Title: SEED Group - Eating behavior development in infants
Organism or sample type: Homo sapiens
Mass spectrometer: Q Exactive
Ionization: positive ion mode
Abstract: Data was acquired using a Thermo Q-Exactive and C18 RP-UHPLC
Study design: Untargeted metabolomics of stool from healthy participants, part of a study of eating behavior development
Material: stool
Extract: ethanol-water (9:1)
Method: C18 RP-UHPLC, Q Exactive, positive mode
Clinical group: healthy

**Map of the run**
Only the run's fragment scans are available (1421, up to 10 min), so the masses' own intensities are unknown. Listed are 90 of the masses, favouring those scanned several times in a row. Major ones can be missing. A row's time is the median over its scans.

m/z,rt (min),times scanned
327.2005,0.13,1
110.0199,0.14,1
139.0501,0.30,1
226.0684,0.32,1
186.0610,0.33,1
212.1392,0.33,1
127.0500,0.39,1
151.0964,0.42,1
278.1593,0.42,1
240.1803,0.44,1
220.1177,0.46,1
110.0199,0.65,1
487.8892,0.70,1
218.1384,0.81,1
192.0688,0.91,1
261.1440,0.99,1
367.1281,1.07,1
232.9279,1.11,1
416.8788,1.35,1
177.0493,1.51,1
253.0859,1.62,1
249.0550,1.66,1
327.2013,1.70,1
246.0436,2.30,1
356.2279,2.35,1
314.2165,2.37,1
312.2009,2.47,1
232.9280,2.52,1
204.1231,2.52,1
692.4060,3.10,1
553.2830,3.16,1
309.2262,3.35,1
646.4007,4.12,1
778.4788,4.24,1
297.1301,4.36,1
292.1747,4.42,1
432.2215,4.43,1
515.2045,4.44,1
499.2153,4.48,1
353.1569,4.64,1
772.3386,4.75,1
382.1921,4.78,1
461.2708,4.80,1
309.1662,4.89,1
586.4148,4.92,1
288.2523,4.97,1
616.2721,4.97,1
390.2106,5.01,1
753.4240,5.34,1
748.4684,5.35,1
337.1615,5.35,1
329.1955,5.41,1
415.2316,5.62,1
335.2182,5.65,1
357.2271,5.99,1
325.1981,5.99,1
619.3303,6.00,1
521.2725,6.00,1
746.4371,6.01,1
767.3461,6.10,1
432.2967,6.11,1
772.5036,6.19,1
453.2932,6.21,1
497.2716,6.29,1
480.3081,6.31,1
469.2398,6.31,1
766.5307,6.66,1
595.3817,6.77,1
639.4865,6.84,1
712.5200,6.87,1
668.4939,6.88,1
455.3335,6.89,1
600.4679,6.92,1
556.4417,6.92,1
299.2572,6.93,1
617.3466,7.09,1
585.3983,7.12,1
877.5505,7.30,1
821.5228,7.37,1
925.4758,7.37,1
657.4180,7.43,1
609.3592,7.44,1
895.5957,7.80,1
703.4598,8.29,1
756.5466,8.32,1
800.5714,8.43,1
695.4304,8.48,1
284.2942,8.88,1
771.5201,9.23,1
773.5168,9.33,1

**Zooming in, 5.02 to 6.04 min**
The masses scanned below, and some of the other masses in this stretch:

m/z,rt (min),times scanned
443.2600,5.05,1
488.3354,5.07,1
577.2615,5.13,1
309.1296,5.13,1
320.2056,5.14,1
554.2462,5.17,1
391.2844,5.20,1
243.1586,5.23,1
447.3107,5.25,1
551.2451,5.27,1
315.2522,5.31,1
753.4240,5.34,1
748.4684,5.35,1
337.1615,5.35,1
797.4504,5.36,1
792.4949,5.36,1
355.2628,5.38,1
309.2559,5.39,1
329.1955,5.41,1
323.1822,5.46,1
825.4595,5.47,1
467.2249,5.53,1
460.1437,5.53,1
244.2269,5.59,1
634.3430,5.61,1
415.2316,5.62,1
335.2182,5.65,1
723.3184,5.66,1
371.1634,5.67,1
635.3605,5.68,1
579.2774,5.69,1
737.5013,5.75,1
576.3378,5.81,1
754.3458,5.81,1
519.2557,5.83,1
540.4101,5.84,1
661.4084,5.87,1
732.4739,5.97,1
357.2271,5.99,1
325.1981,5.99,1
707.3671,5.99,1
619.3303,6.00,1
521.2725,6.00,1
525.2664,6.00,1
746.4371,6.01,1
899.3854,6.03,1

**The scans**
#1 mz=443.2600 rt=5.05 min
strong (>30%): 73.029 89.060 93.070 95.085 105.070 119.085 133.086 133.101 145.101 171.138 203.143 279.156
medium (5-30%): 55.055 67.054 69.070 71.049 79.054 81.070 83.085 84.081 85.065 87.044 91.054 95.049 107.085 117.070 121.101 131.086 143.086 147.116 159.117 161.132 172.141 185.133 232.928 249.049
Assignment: By mass alone: 171.138 C10H19O2+, 161.132 C12H17+, 159.117 C12H15+, 145.101 C11H13+, 143.086 C11H11+, 131.086 C10H11+, 121.101 C9H13+, 119.085 C9H11+, 117.070 C9H9+, 107.085 C8H11+, 105.070 C8H9+, 95.085 C7H11+, 95.049 C6H7O+, 93.070 C7H9+, 91.054 C7H7+, 89.060 C4H9O2+, 87.044 C4H7O2+, 85.065 C5H9O+, 84.081 C5H10N+, 83.085 C6H11+, 81.070 C6H9+, 79.054 C6H7+, 73.029 C3H5O2+, 71.049 C4H7O+, 69.070 C5H9+, 67.054 C5H7+, 55.055 C4H7+. Often a marker: 91.054 (benzyl or tropylium), 89.060 (polyethylene glycol unit), 84.081 (lysine or pipecolate immonium); isomers are possible. Ranked ion formulas (unconfirmed): C18H39N2O10+, score 0.09.

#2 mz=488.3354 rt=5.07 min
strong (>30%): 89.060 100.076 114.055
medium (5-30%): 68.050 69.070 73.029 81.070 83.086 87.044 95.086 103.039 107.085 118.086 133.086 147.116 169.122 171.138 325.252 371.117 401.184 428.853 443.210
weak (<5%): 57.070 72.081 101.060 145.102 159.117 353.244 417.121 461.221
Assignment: Best ion formula, uncertain: C29H46NO5+. This scan alone may not settle the call.
Peak formulas, by exact mass:
325.252: C23H33O+
171.138: C10H19O2+
169.122: C10H17O2+
159.117: C12H15+
147.116: C11H15+
145.102: C11H13+
118.086: C5H12NO2+
114.055: C5H8NO2+
107.085: C8H11+
103.039: C4H7O3+
101.060: C5H9O2+
100.076: C5H10NO+
95.086: C7H11+
87.044: C4H7O2+
83.086: C6H11+
81.070: C6H9+
73.029: C3H5O2+
72.081: C4H10N+
69.070: C5H9+
68.050: C4H6N+
57.070: C4H9+

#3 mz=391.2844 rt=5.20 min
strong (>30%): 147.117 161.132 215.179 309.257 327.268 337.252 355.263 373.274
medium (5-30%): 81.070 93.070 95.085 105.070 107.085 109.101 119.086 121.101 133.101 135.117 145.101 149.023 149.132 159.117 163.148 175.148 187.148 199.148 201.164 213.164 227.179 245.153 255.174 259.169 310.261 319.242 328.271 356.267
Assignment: [M+H]+, C24H38O4, CC(CCC(=O)O)C1CCC2C3CCC4CC(O)CCC4(C)C3CC(=O)C12C, 12-Ketolithocholic acid [level 2].
Peak formulas, by exact mass:
373.274: C24H37O3+
355.263: C24H35O2+
337.252: C24H33O+
327.268: C23H35O+
319.242: C24H31+
309.257: C23H33+
259.169: C17H23O2+
245.153: C16H21O2+
227.179: C17H23+
215.179: C16H23+
213.164: C16H21+
201.164: C15H21+
199.148: C15H19+
187.148: C14H19+
175.148: C13H19+
163.148: C12H19+
161.132: C12H17+
159.117: C12H15+
149.132: C11H17+
147.117: C11H15+
145.101: C11H13+
135.117: C10H15+
121.101: C9H13+
119.086: C9H11+
109.101: C8H13+
107.085: C8H11+
105.070: C8H9+
95.085: C7H11+

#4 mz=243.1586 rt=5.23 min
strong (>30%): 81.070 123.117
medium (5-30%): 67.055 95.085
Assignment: Ion C13H23O4+, likely [M+H]+ of C13H22O4; structure open.
Peak formulas, by exact mass:
123.117: C9H15+
95.085: C7H11+
81.070: C6H9+
67.055: C5H7+

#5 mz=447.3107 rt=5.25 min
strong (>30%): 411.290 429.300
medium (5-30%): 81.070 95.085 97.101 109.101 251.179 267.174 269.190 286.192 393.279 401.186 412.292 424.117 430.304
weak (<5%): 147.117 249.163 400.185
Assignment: Ion formula C27H43O5+; adduct and structure open.
Peak formulas, by exact mass:
429.300: C27H41O4+
411.290: C27H39O3+
393.279: C27H37O2+
286.192: C19H26O2+•
269.190: C19H25O+
147.117: C11H15+
109.101: C8H13+
97.101: C7H13+
95.085: C7H11+
81.070: C6H9+

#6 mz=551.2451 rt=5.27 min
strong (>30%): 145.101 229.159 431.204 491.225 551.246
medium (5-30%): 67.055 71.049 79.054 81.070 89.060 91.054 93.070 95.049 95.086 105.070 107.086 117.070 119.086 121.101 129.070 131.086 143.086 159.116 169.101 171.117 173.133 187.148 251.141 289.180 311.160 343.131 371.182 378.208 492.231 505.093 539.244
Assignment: Ion C26H40NaO11+, likely [M+Na]+ of C26H40O11; structure open.
Peak formulas, by exact mass:
551.246: C26H40NaO11+ (precursor)
491.225: C24H36NaO9+
431.204: C22H32NaO7+
371.182: C20H28NaO5+
289.180: C18H25O3+
251.141: C16H20NaO+
229.159: C16H21O+
187.148: C14H19+
173.133: C13H17+
171.117: C13H15+
169.101: C13H13+
159.116: C12H15+
145.101: C11H13+
143.086: C11H11+
131.086: C10H11+
129.070: C10H9+
121.101: C9H13+
119.086: C9H11+
117.070: C9H9+
107.086: C8H11+
105.070: C8H9+
95.086: C7H11+
95.049: C6H7O+
93.070: C7H9+
91.054: C7H7+
89.060: C4H9O2+
81.070: C6H9+
79.054: C6H7+
71.049: C4H7O+
67.055: C5H7+

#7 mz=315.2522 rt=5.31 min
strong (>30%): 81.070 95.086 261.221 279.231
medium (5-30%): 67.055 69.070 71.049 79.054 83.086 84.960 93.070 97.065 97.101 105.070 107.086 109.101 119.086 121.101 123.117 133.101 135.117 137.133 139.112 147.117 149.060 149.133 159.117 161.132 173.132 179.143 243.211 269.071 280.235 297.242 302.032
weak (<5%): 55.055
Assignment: Ion C18H35O4+, likely [M+H]+ of C18H34O4; structure open.
Candidates for C18H34O4 [M+H]+, with the chance of each:
10% 18-hydroxy-(9,10)-epoxy-octadecanoate, O=C(O)CCCCCCCC1OC1CCCCCCCCO
90% something else
Peak formulas, by exact mass:
297.242: C18H33O3+
279.231: C18H31O2+
261.221: C18H29O+
243.211: C18H27+
173.132: C13H17+
161.132: C12H17+
159.117: C12H15+
149.133: C11H17+
147.117: C11H15+
139.112: C9H15O+
137.133: C10H17+
135.117: C10H15+
123.117: C9H15+
121.101: C9H13+
119.086: C9H11+
109.101: C8H13+
107.086: C8H11+
105.070: C8H9+
97.101: C7H13+
97.065: C6H9O+
95.086: C7H11+
93.070: C7H9+
83.086: C6H11+
81.070: C6H9+
79.054: C6H7+
71.049: C4H7O+
69.070: C5H9+
67.055: C5H7+
55.055: C4H7+

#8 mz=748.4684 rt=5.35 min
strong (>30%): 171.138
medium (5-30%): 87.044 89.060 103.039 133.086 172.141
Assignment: Ion C34H70NO16+, likely [M+NH4]+ of C34H66O16; structure open. Class: Carboxylic acids and derivatives.
Candidates for C34H66O16 [M+NH4]+, with the chance of each:
46% CCCCCCCC(=O)OCCOCCOCCOCCOCCOCCOCCOCCOCCOCCOCCOCCOCC(=O)O
54% something else
Peak formulas, by exact mass:
171.138: C10H19O2+
103.039: C4H7O3+
89.060: C4H9O2+
87.044: C4H7O2+

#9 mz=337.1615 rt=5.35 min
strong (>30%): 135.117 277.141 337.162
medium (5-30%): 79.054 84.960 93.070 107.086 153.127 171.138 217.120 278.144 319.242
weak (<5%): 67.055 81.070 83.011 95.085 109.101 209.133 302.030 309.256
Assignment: Ion C16H26NaO6+, likely [M+Na]+ of C16H26O6; structure open.
Candidates for C16H26O6 [M+Na]+, with the chance of each:
7% CC(=O)OCC(C)C1CC(OC(C)=O)C(C)C1COC(C)=O
5% CC(=O)OCC1(C)CCCC(OC(C)=O)C1(C)COC(C)=O
3% CC(=O)OCC(OC(C)=O)C(C)(C)C(C=C(C)C)OC(C)=O
3% CC(=O)OCC=C(C)CCC(OC(C)=O)C(C)(C)OC(C)=O (in silico)
82% something else
Peak formulas, by exact mass:
337.162: C16H26NaO6+ (precursor)
277.141: C14H22NaO4+
217.120: C12H18NaO2+
171.138: C10H19O2+
153.127: C10H17O+
135.117: C10H15+
109.101: C8H13+
107.086: C8H11+
95.085: C7H11+
93.070: C7H9+
83.011: C2H4NaO2+
81.070: C6H9+
79.054: C6H7+
67.055: C5H7+

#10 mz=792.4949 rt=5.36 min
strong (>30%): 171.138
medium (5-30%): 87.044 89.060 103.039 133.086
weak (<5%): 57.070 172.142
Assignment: Ion C36H74NO17+, likely [M+NH4]+ of C36H70O17; structure open.
Peak formulas, by exact mass:
171.138: C10H19O2+
103.039: C4H7O3+
89.060: C4H9O2+
87.044: C4H7O2+
57.070: C4H9+

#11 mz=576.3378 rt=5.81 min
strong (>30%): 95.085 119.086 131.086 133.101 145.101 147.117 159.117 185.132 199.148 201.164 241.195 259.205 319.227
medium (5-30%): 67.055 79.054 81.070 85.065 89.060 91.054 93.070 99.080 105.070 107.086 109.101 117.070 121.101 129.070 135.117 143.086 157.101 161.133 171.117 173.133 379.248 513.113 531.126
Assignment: Ion C28H50NO11+, likely [M+NH4]+ of C28H46O11; structure open.
Peak formulas, by exact mass:
379.248: C22H35O5+
319.227: C20H31O3+
259.205: C18H27O+
241.195: C18H25+
201.164: C15H21+
199.148: C15H19+
185.132: C14H17+
173.133: C13H17+
171.117: C13H15+
161.133: C12H17+
159.117: C12H15+
157.101: C12H13+
147.117: C11H15+
145.101: C11H13+
143.086: C11H11+
135.117: C10H15+
131.086: C10H11+
129.070: C10H9+
121.101: C9H13+
119.086: C9H11+
117.070: C9H9+
109.101: C8H13+
107.086: C8H11+
105.070: C8H9+
99.080: C6H11O+
95.085: C7H11+
93.070: C7H9+
91.054: C7H7+
89.060: C4H9O2+
85.065: C5H9O+
81.070: C6H9+
79.054: C6H7+
67.055: C5H7+

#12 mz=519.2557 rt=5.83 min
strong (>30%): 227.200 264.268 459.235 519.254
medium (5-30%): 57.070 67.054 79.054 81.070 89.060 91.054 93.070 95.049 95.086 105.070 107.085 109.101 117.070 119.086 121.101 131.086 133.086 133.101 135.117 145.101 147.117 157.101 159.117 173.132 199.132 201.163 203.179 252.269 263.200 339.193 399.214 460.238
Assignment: Ion C26H40NaO9+, likely [M+Na]+ of C26H40O9; structure open.
Peak formulas, by exact mass:
519.254: C26H40NaO9+ (precursor)
459.235: C24H36NaO7+
399.214: C22H32NaO5+
339.193: C20H28NaO3+
263.200: C17H27O2+
227.200: C14H27O2+
203.179: C15H23+
201.163: C15H21+
199.132: C11H19O3+
173.132: C13H17+
159.117: C12H15+
157.101: C12H13+
147.117: C11H15+
145.101: C11H13+
135.117: C10H15+
131.086: C10H11+
121.101: C9H13+
119.086: C9H11+
117.070: C9H9+
109.101: C8H13+
107.085: C8H11+
105.070: C8H9+
95.086: C7H11+
95.049: C6H7O+
93.070: C7H9+
91.054: C7H7+
89.060: C4H9O2+
81.070: C6H9+
79.054: C6H7+
67.054: C5H7+
57.070: C4H9+

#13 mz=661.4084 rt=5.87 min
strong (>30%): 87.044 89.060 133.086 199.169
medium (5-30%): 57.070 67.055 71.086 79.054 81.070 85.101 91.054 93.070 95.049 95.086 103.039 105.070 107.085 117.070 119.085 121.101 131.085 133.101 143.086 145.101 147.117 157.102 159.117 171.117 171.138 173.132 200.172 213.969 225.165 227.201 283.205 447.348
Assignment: By mass alone: 173.132 C13H17+, 171.138 C10H19O2+, 171.117 C13H15+, 159.117 C12H15+, 147.117 C11H15+, 145.101 C11H13+, 143.086 C11H11+, 131.085 C10H11+, 121.101 C9H13+, 119.085 C9H11+, 117.070 C9H9+, 107.085 C8H11+, 105.070 C8H9+, 103.039 C4H7O3+, 95.086 C7H11+, 95.049 C6H7O+, 93.070 C7H9+, 91.054 C7H7+, 89.060 C4H9O2+, 87.044 C4H7O2+, 85.101 C6H13+, 81.070 C6H9+, 79.054 C6H7+, 71.086 C5H11+, 67.055 C5H7+, 57.070 C4H9+. Often a marker: 89.060 (polyethylene glycol unit); isomers are possible.

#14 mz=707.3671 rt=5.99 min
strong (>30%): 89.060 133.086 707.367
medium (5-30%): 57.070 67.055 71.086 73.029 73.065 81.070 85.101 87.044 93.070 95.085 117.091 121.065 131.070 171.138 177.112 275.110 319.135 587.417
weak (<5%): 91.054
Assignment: Ranked ion formulas (unconfirmed): C34H59O13S+, score 0.56. Top candidate: [M+H]+ of C34H58O13S. Assuming C34H59O13S+: assigned product ions: 587.417 C32H59O9+, 319.135 C18H23O3S+, 275.110 C16H19O2S+, 177.112 C8H17O4+, 171.138 C10H19O2+, 131.070 C6H11O3+, 121.065 C8H9O+, 117.091 C6H13O2+, 95.085 C7H11+, 93.070 C7H9+, 91.054 C7H7+, 89.060 C4H9O2+, 87.044 C4H7O2+, 85.101 C6H13+, 81.070 C6H9+, 73.065 C4H9O+, 73.029 C3H5O2+, 71.086 C5H11+, 67.055 C5H7+, 57.070 C4H9+.

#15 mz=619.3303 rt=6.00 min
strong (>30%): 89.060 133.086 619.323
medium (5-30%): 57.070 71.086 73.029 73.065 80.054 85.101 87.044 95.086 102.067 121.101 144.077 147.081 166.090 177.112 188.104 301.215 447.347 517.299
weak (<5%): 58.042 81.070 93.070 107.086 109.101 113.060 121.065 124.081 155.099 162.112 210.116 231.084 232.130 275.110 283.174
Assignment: By mass alone: 144.077 C5H10N3O2+, 121.101 C9H13+, 95.086 C7H11+, 89.060 C4H9O2+, 87.044 C4H7O2+, 85.101 C6H13+, 73.065 C4H9O+, 73.029 C3H5O2+, 71.086 C5H11+, 57.070 C4H9+. Often a marker: 89.060 (polyethylene glycol unit); isomers are possible. Ranked ion formulas (unconfirmed): C30H51O13+, score 0.18.

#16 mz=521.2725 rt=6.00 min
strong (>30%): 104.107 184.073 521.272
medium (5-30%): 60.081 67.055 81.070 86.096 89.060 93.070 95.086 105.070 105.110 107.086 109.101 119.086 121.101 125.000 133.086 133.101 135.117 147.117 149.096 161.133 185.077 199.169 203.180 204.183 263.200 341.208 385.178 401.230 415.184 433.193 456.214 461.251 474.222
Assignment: Precursor loses C2H4O2 to 461.251. By mass alone: 161.133 C12H17+, 149.096 C10H13O+, 147.117 C11H15+, 135.117 C10H15+, 121.101 C9H13+, 119.086 C9H11+, 109.101 C8H13+, 107.086 C8H11+, 105.070 C8H9+, 104.107 C5H14NO+, 95.086 C7H11+, 93.070 C7H9+, 89.060 C4H9O2+, 86.096 C5H12N+, 81.070 C6H9+, 67.055 C5H7+, 60.081 C3H10N+. Often a marker: 104.107 (choline); isomers are possible.

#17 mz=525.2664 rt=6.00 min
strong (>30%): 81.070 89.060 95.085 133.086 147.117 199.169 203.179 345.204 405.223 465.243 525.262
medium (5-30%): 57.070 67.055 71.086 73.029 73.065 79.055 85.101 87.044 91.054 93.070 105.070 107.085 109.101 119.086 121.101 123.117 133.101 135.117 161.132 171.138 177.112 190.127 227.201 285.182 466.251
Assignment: Precursor loses C6H12O6 to 345.204. By mass alone: 171.138 C10H19O2+, 161.132 C12H17+, 147.117 C11H15+, 135.117 C10H15+, 123.117 C9H15+, 121.101 C9H13+, 119.086 C9H11+, 109.101 C8H13+, 107.085 C8H11+, 105.070 C8H9+, 95.085 C7H11+, 93.070 C7H9+, 91.054 C7H7+, 89.060 C4H9O2+, 87.044 C4H7O2+, 85.101 C6H13+, 81.070 C6H9+, 79.055 C6H7+, 73.065 C4H9O+, 73.029 C3H5O2+, 71.086 C5H11+, 67.055 C5H7+, 57.070 C4H9+. Often a marker: 89.060 (polyethylene glycol unit); isomers are possible. Ranked ion formulas (unconfirmed): C22H41N2O12+, score 0.10.

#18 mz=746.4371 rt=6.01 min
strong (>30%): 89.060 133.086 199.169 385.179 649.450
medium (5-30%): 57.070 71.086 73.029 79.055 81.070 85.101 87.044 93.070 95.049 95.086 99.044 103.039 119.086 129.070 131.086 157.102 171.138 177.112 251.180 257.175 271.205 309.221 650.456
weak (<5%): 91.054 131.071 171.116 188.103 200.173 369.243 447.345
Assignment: By mass alone: 171.138 C10H19O2+, 131.086 C10H11+, 129.070 C10H9+, 119.086 C9H11+, 103.039 C4H7O3+, 99.044 C5H7O2+, 95.086 C7H11+, 95.049 C6H7O+, 93.070 C7H9+, 89.060 C4H9O2+, 87.044 C4H7O2+, 85.101 C6H13+, 81.070 C6H9+, 79.055 C6H7+, 73.029 C3H5O2+, 71.086 C5H11+. Often a marker: 89.060 (polyethylene glycol unit); isomers are possible.

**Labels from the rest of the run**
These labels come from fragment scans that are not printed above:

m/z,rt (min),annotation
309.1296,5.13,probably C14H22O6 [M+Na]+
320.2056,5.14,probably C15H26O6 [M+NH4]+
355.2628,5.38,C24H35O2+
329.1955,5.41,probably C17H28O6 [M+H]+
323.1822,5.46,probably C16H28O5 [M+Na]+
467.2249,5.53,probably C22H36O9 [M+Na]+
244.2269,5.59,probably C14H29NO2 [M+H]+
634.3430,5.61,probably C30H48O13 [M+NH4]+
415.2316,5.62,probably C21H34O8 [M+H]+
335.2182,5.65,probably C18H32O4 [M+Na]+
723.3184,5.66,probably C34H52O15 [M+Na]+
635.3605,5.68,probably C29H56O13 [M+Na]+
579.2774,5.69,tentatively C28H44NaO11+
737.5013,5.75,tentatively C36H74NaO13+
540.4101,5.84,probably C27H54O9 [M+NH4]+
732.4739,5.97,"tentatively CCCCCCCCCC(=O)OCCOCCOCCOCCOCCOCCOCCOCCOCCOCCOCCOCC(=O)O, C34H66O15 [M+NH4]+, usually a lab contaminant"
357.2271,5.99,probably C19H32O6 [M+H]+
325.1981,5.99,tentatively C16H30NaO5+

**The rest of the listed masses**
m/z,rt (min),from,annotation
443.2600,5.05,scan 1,unlabelled
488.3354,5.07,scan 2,tentatively C29H46NO5+
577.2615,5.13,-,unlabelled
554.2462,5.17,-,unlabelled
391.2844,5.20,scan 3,"putatively 12-Ketolithocholic acid, C24H38O4 [M+H]+"
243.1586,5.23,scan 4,probably C13H22O4 [M+H]+
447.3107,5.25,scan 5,C27H43O5+
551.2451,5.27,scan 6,probably C26H40O11 [M+Na]+
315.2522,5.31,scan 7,probably C18H34O4 [M+H]+
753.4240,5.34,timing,probably [M+Na]+ of the molecule that gives 748.4684 (C34H66O16)
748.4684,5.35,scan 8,probably C34H66O16 [M+NH4]+
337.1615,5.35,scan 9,probably C16H26O6 [M+Na]+
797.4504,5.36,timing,probably [M+Na]+ of the molecule that gives 792.4949 (C36H70O17)
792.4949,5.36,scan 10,probably C36H70O17 [M+NH4]+
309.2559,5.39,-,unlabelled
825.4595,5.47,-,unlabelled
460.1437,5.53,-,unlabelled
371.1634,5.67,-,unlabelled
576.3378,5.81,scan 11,probably C28H46O11 [M+NH4]+
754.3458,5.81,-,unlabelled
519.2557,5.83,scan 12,probably C26H40O9 [M+Na]+
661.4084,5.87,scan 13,unlabelled
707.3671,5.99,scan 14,unlabelled
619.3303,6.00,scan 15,unlabelled
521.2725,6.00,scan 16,unlabelled
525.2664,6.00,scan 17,unlabelled
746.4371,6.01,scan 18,unlabelled
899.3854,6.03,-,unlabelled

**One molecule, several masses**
- At 5.35 min, 2 masses probably come from one molecule, C34H66O16: 748.4684 [M+NH4]+ and 753.4240 [M+Na]+.
- At 5.36 min, 2 masses probably come from one molecule, C36H70O17: 792.4949 [M+NH4]+ and 797.4504 [M+Na]+.